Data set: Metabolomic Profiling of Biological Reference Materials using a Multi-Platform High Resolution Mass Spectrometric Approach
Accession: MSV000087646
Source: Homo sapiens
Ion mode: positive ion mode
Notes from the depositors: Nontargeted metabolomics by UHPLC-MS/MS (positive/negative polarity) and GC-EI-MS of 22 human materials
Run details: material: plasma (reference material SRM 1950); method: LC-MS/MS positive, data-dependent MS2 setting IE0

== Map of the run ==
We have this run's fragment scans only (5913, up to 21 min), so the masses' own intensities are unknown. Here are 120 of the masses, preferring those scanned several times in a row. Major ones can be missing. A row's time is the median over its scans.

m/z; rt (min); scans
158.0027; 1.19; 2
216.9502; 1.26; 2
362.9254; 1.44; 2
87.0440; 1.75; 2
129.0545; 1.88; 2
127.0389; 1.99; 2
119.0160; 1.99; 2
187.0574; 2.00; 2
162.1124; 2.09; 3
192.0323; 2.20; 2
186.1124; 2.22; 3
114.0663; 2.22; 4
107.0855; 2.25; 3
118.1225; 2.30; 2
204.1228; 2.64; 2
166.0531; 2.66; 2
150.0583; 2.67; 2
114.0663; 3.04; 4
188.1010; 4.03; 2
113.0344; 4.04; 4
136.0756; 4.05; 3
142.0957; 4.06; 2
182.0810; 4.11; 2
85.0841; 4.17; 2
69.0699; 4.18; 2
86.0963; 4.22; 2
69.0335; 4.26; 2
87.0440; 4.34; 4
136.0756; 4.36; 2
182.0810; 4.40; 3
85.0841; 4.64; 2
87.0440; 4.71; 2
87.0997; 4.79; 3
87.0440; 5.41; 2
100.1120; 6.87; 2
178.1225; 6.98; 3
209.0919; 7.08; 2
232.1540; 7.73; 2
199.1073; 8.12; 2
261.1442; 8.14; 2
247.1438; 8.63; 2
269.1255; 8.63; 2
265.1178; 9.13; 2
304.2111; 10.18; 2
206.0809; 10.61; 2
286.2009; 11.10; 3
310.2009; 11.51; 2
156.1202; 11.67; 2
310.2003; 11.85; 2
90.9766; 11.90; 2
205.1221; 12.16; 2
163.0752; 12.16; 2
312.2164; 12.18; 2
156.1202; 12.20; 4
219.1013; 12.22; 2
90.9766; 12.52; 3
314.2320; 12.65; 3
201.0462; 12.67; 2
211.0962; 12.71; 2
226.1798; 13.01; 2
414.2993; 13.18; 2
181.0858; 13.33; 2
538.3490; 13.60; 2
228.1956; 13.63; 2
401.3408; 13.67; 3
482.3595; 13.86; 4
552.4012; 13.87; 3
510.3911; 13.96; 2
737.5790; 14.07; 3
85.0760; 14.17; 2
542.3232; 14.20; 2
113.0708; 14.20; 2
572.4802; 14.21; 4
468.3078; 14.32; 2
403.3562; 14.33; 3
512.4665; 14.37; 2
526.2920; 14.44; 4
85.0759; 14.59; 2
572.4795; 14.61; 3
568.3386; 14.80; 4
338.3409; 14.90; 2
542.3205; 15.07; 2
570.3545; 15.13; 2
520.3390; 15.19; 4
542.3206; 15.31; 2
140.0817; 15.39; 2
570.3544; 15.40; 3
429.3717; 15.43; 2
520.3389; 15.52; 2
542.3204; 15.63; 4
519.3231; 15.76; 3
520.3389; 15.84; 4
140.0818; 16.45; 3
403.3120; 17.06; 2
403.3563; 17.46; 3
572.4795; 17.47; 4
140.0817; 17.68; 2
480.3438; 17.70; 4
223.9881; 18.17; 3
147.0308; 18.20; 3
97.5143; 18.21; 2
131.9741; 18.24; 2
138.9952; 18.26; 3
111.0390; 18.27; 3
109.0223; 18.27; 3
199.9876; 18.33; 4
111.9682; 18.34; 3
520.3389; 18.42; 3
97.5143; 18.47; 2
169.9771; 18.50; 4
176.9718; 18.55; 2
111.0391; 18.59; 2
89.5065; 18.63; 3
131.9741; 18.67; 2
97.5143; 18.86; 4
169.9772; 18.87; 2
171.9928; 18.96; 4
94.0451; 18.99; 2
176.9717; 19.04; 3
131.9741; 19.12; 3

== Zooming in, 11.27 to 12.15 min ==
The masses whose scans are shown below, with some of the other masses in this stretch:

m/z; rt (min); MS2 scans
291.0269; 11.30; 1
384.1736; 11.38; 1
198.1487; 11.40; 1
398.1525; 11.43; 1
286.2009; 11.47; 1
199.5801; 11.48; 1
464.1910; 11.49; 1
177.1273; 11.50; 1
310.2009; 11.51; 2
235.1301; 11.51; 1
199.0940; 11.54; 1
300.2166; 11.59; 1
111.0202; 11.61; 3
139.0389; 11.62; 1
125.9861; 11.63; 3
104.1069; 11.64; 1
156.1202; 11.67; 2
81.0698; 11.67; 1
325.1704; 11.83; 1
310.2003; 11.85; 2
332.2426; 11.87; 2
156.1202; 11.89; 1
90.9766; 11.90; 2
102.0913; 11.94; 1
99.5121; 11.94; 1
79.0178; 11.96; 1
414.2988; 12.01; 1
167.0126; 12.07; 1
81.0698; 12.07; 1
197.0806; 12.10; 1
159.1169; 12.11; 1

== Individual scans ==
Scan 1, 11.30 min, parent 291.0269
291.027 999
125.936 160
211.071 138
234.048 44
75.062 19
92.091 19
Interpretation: Ion formula probably C11H16O3PS2+.

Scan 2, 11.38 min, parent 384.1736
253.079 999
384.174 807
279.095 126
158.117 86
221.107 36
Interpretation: [M+H]+, C21H25N3O2S, C(CO)OCCN1CCN(C2=Nc3ccccc3Sc3ccccc32)CC1, Quetiapine [level 2].
Peak formulas, by exact mass:
- 158.117 C8H16NO2+
- 221.107 C15H13N2+
- 253.079 C15H13N2S+
- 279.095 C17H15N2S+
- 384.174 C21H26N3O2S+ precursor

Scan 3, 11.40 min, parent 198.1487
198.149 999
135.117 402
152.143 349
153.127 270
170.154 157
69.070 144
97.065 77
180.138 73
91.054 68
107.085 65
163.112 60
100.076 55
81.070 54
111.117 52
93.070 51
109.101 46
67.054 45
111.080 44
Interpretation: Composition C11H20NO2+; not identified further.
Chance of each structure for C11H19NO2 [M+H]+:
- 0.11 azacyclododecane-2,12-dione, O=C1CCCCCCCCCC(=O)N1
- 0.89 something else
Peak formulas, by exact mass:
- 67.054 C5H7+
- 69.070 C5H9+
- 81.070 C6H9+
- 91.054 C7H7+
- 93.070 C7H9+
- 97.065 C6H9O+
- 100.076 C5H10NO+
- 107.085 C8H11+
- 109.101 C8H13+
- 111.080 C7H11O+
- 111.117 C8H15+
- 135.117 C10H15+
- 152.143 C10H18N+
- 153.127 C10H17O+
- 163.112 C11H15O+
- 170.154 C10H20NO+
- 180.138 C11H18NO+
- 198.149 C11H20NO2+ precursor

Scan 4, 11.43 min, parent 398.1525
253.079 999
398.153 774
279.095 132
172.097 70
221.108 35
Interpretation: [M+H]+ of C21H23N3O3S, probably O=C(O)COCCN1CCN(C2=Nc3ccccc3Sc3ccccc32)CC1. Class: Benzothiazepines.
Chance of each structure for C21H23N3O3S [M+H]+:
- 0.75 O=C(O)COCCN1CCN(C2=Nc3ccccc3Sc3ccccc32)CC1
- 0.25 something else
Peak formulas, by exact mass:
- 172.097 C8H14NO3+
- 253.079 C15H13N2S+
- 279.095 C17H15N2S+
- 398.153 C21H24N3O3S+ precursor

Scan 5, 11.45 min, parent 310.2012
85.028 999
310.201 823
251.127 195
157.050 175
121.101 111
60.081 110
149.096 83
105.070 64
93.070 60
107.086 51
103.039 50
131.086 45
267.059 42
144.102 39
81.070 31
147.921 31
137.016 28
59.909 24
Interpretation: acylcarnitine; CAR 10:3; C17H27NO4; [M+H]+.
Peak formulas, by exact mass:
- 60.081 C3H10N+
- 85.028 C4H5O2+
- 93.070 C7H9+
- 103.039 C4H7O3+
- 105.070 C8H9+
- 107.086 C8H11+
- 121.101 C9H13+
- 131.086 C10H11+
- 149.096 C10H13O+
- 157.050 C7H9O4+
- 251.127 C14H19O4+
- 310.201 C17H28NO4+ precursor

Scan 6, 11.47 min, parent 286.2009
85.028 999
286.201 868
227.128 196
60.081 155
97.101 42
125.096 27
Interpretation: Composition C15H28NO4+; not identified further. Class: Fatty Acyls.
Peak formulas, by exact mass:
- 60.081 C3H10N+
- 85.028 C4H5O2+
- 97.101 C7H13+
- 227.128 C12H19O4+
- 286.201 C15H28NO4+ precursor

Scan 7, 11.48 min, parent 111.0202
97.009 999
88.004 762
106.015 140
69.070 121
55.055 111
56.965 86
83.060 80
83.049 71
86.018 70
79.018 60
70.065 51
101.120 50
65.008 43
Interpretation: Ion formula probably C4H8KO+. This ion alone may not settle the call. Some main peaks are unassigned, so the spectrum may be mixed.

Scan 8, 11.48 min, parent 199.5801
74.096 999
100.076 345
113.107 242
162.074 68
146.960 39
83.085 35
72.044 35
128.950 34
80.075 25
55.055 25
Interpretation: Unassigned.

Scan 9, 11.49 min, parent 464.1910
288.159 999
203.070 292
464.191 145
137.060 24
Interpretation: Ion C23H30NO9+, likely [M+H]+ of C23H29NO9; structure open. Class: Organooxygen compounds.
Chance of each structure for C23H29NO9 [M+H]+:
- 0.21 COc1cc(C=CC=CC(=O)N2CCCCC2)ccc1OC1OC(C(=O)O)C(O)C(O)C1O (in silico)
- 0.03 COc1ccc(C=CC=CC(=O)N2CCCCC2)cc1OC1OC(C(=O)O)C(O)C(O)C1O (in silico)
- 0.76 something else
Peak formulas, by exact mass:
- 203.070 C12H11O3+
- 288.159 C17H22NO3+
- 464.191 C23H30NO9+ precursor

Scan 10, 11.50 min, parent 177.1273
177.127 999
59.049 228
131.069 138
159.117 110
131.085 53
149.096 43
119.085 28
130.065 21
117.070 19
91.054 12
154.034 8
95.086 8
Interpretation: Composition C12H17O+; not identified further.
Peak formulas, by exact mass:
- 59.049 C3H7O+
- 91.054 C7H7+
- 117.070 C9H9+
- 119.085 C9H11+
- 131.085 C10H11+
- 149.096 C10H13O+
- 159.117 C12H15+
- 177.127 C12H17O+ precursor

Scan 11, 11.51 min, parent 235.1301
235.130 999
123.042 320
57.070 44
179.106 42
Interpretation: Ion C12H20NaO3+, likely [M+Na]+ of C12H20O3; structure open.
Peak formulas, by exact mass:
- 57.070 C4H9+
- 123.042 C5H8NaO2+
- 179.106 C11H15O2+
- 235.130 C12H20NaO3+ precursor

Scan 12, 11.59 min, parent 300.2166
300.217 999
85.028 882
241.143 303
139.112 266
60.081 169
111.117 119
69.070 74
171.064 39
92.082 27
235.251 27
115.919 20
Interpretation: Fragments are those of a acylcarnitine. Mass fits CAR 9:1, C16H29NO4, as [M+H]+.
Peak formulas, by exact mass:
- 60.081 C3H10N+
- 69.070 C5H9+
- 85.028 C4H5O2+
- 111.117 C8H15+
- 139.112 C9H15O+
- 171.064 C8H11O4+
- 241.143 C13H21O4+
- 300.217 C16H30NO4+ precursor

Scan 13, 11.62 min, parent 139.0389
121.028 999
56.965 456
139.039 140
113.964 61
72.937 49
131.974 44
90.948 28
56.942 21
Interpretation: Ion C7H7O3+, likely [M+H]+ of C7H6O3; structure open.
Chance of each structure for C7H6O3 [M+H]+:
- 0.30 Salicylic acid, O=C(O)c1ccccc1O
- 0.04 4-(hydroxymethyl)cyclohexa-3,5-diene-1,2-dione, O=C1C=CC(CO)=CC1=O
- 0.03 2,3-Dihydroxybenzaldehyde, O=Cc1cccc(O)c1O
- 0.03 2-pyran-4-ylideneacetic acid, O=C(O)C=C1C=COC=C1
- 0.60 something else
Peak formulas, by exact mass:
- 121.028 C7H5O2+
- 139.039 C7H7O3+ precursor

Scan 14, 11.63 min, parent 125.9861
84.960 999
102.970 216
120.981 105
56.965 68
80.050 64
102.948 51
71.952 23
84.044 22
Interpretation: Reads as calcium adduct ion (CaC3H4NO2+).

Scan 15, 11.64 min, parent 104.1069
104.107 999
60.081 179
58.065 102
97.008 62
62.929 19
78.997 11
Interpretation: Composition C5H14NO+; not identified further. Class: Organonitrogen compounds. Possibly formed in the source.
Peak formulas, by exact mass:
- 58.065 C3H8N+
- 60.081 C3H10N+
- 104.107 C5H14NO+ precursor

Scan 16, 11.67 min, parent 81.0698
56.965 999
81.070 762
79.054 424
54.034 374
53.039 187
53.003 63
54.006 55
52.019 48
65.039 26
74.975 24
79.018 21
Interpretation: Composition C6H9+; not identified further. This ion alone may not settle the call.

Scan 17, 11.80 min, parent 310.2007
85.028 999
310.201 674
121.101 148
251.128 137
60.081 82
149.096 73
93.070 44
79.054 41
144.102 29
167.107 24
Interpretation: [M+H]+ of CAR 10:3, C17H27NO4 (rule-based lipid annotation). Double-bond position and branching are not determined.
Peak formulas, by exact mass:
- 60.081 C3H10N+
- 79.054 C6H7+
- 85.028 C4H5O2+
- 93.070 C7H9+
- 121.101 C9H13+
- 149.096 C10H13O+
- 251.128 C14H19O4+
- 310.201 C17H28NO4+ precursor

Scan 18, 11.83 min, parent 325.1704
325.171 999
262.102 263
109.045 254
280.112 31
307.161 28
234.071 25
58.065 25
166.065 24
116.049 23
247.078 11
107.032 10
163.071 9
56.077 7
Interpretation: Putatively Citalopram (C20H21FN2O, [M+H]+): CN(C)CCCC1(c2ccc(F)cc2)OCc2cc(C#N)ccc21. Compound class: Benzenoids / Benzene and substituted derivatives.
Peak formulas, by exact mass:
- 58.065 C3H8N+ dimethyliminium
- 109.045 C7H6F+ fluorobenzyl
- 116.049 C8H6N+
- 166.065 C12H8N+
- 262.102 C18H13FN+
- 280.112 C18H15FNO+
- 307.161 C20H20FN2+
- 325.171 C20H22FN2O+ precursor

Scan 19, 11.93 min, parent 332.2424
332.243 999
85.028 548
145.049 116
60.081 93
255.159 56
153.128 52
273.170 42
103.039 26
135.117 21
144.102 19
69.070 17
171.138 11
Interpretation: Fragments are those of a acylcarnitine. Mass fits CAR 10:0;O, C17H33NO5, as [M+H]+.
Peak formulas, by exact mass:
- 60.081 C3H10N+
- 85.028 C4H5O2+
- 103.039 C4H7O3+
- 145.049 C6H9O4+
- 153.128 C10H17O+
- 255.159 C14H23O4+
- 273.170 C14H25O5+
- 332.243 C17H34NO5+ precursor

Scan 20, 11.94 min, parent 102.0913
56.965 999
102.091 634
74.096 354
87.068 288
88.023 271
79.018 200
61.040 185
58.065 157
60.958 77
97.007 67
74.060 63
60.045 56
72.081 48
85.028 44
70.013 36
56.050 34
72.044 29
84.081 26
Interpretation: Composition C5H12NO+; not identified further.

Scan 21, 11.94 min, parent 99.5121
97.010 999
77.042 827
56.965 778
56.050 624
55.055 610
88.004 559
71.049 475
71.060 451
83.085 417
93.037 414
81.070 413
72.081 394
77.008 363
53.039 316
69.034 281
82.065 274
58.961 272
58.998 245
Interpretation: Unassigned.

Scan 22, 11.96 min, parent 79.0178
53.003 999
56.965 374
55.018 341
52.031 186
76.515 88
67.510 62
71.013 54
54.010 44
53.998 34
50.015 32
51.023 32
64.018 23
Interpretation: Composition C5H3O+; not identified further. Possibly formed in the source.
Peak formulas, by exact mass:
- 53.003 C3HO+

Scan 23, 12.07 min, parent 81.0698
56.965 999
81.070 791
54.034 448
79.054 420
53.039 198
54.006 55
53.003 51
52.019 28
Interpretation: Composition C6H9+; not identified further. Possibly formed in the source.

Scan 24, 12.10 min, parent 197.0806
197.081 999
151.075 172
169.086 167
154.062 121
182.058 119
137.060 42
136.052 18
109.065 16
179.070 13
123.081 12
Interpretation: Ion C10H13O4+, likely [M+H]+ of C10H12O4; structure open.
Chance of each structure for C10H12O4 [M+H]+:
- 0.07 2,6-dimethoxy-3,5-dimethylcyclohexa-2,5-diene-1,4-dione, COC1=C(C)C(=O)C(C)=C(OC)C1=O
- 0.05 Aurantiogliocladin, COC1=C(OC)C(=O)C(C)=C(C)C1=O
- 0.04 4,5-dimethoxy-3,6-dimethylcyclohexa-3,5-diene-1,2-dione, COC1=C(C)C(=O)C(=O)C(C)=C1OC
- 0.84 something else
Peak formulas, by exact mass:
- 109.065 C7H9O+
- 123.081 C8H11O+
- 136.052 C8H8O2+•
- 137.060 C8H9O2+
- 151.075 C9H11O2+
- 154.062 C8H10O3+•
- 169.086 C9H13O3+
- 179.070 C10H11O3+
- 182.058 C9H10O4+•
- 197.081 C10H13O4+ precursor

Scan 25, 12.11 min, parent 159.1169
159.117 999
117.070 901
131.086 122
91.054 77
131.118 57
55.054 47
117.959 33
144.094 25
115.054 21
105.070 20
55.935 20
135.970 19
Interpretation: Composition C12H15+; not identified further. Possibly formed in the source.
Peak formulas, by exact mass:
- 55.054 C4H7+
- 91.054 C7H7+
- 117.070 C9H9+
- 131.086 C10H11+
- 159.117 C12H15+ precursor

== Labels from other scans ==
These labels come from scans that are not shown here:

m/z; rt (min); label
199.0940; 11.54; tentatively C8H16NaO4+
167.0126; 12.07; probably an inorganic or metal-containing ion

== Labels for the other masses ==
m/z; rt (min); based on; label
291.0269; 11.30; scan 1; tentatively C11H16O3PS2+
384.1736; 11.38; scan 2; putatively Quetiapine, C21H25N3O2S [M+H]+
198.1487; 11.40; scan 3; C11H20NO2+
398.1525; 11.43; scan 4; likely O=C(O)COCCN1CCN(C2=Nc3ccccc3Sc3ccccc32)CC1, C21H23N3O3S [M+H]+
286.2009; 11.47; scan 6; C15H28NO4+
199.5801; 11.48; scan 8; unassigned
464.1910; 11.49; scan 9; probably C23H29NO9 [M+H]+
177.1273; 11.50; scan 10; C12H17O+
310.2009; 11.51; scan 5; CAR 10:3, C17H27NO4 [M+H]+
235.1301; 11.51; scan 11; probably C12H20O3 [M+Na]+
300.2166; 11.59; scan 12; CAR 9:1, C16H29NO4 [M+H]+
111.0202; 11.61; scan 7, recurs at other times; tentatively C4H8KO+ (the spectrum may be mixed) (perhaps background, or a peak's tail)
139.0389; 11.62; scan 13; probably C7H6O3 [M+H]+
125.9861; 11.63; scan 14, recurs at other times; probably a calcium adduct ion (perhaps background, or a peak's tail)
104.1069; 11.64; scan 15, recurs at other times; C5H14NO+ (perhaps background, or a peak's tail)
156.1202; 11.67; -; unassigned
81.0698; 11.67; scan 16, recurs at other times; probably C6H9+ (perhaps background, or a peak's tail)
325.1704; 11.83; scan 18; putatively Citalopram, C20H21FN2O [M+H]+
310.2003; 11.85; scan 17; CAR 10:3, C17H27NO4 [M+H]+
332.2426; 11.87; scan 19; CAR 10:0;O, C17H33NO5 [M+H]+
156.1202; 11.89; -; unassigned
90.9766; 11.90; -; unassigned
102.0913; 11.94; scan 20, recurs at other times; probably C5H12NO+ (perhaps background, or a peak's tail)
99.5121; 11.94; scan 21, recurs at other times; unassigned (perhaps background, or a peak's tail)
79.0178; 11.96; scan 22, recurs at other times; probably C5H3O+ (perhaps background, or a peak's tail)
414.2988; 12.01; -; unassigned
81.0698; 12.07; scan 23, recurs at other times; probably C6H9+ (perhaps background, or a peak's tail)
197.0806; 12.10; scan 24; probably C10H12O4 [M+H]+
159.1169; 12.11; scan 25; C12H15+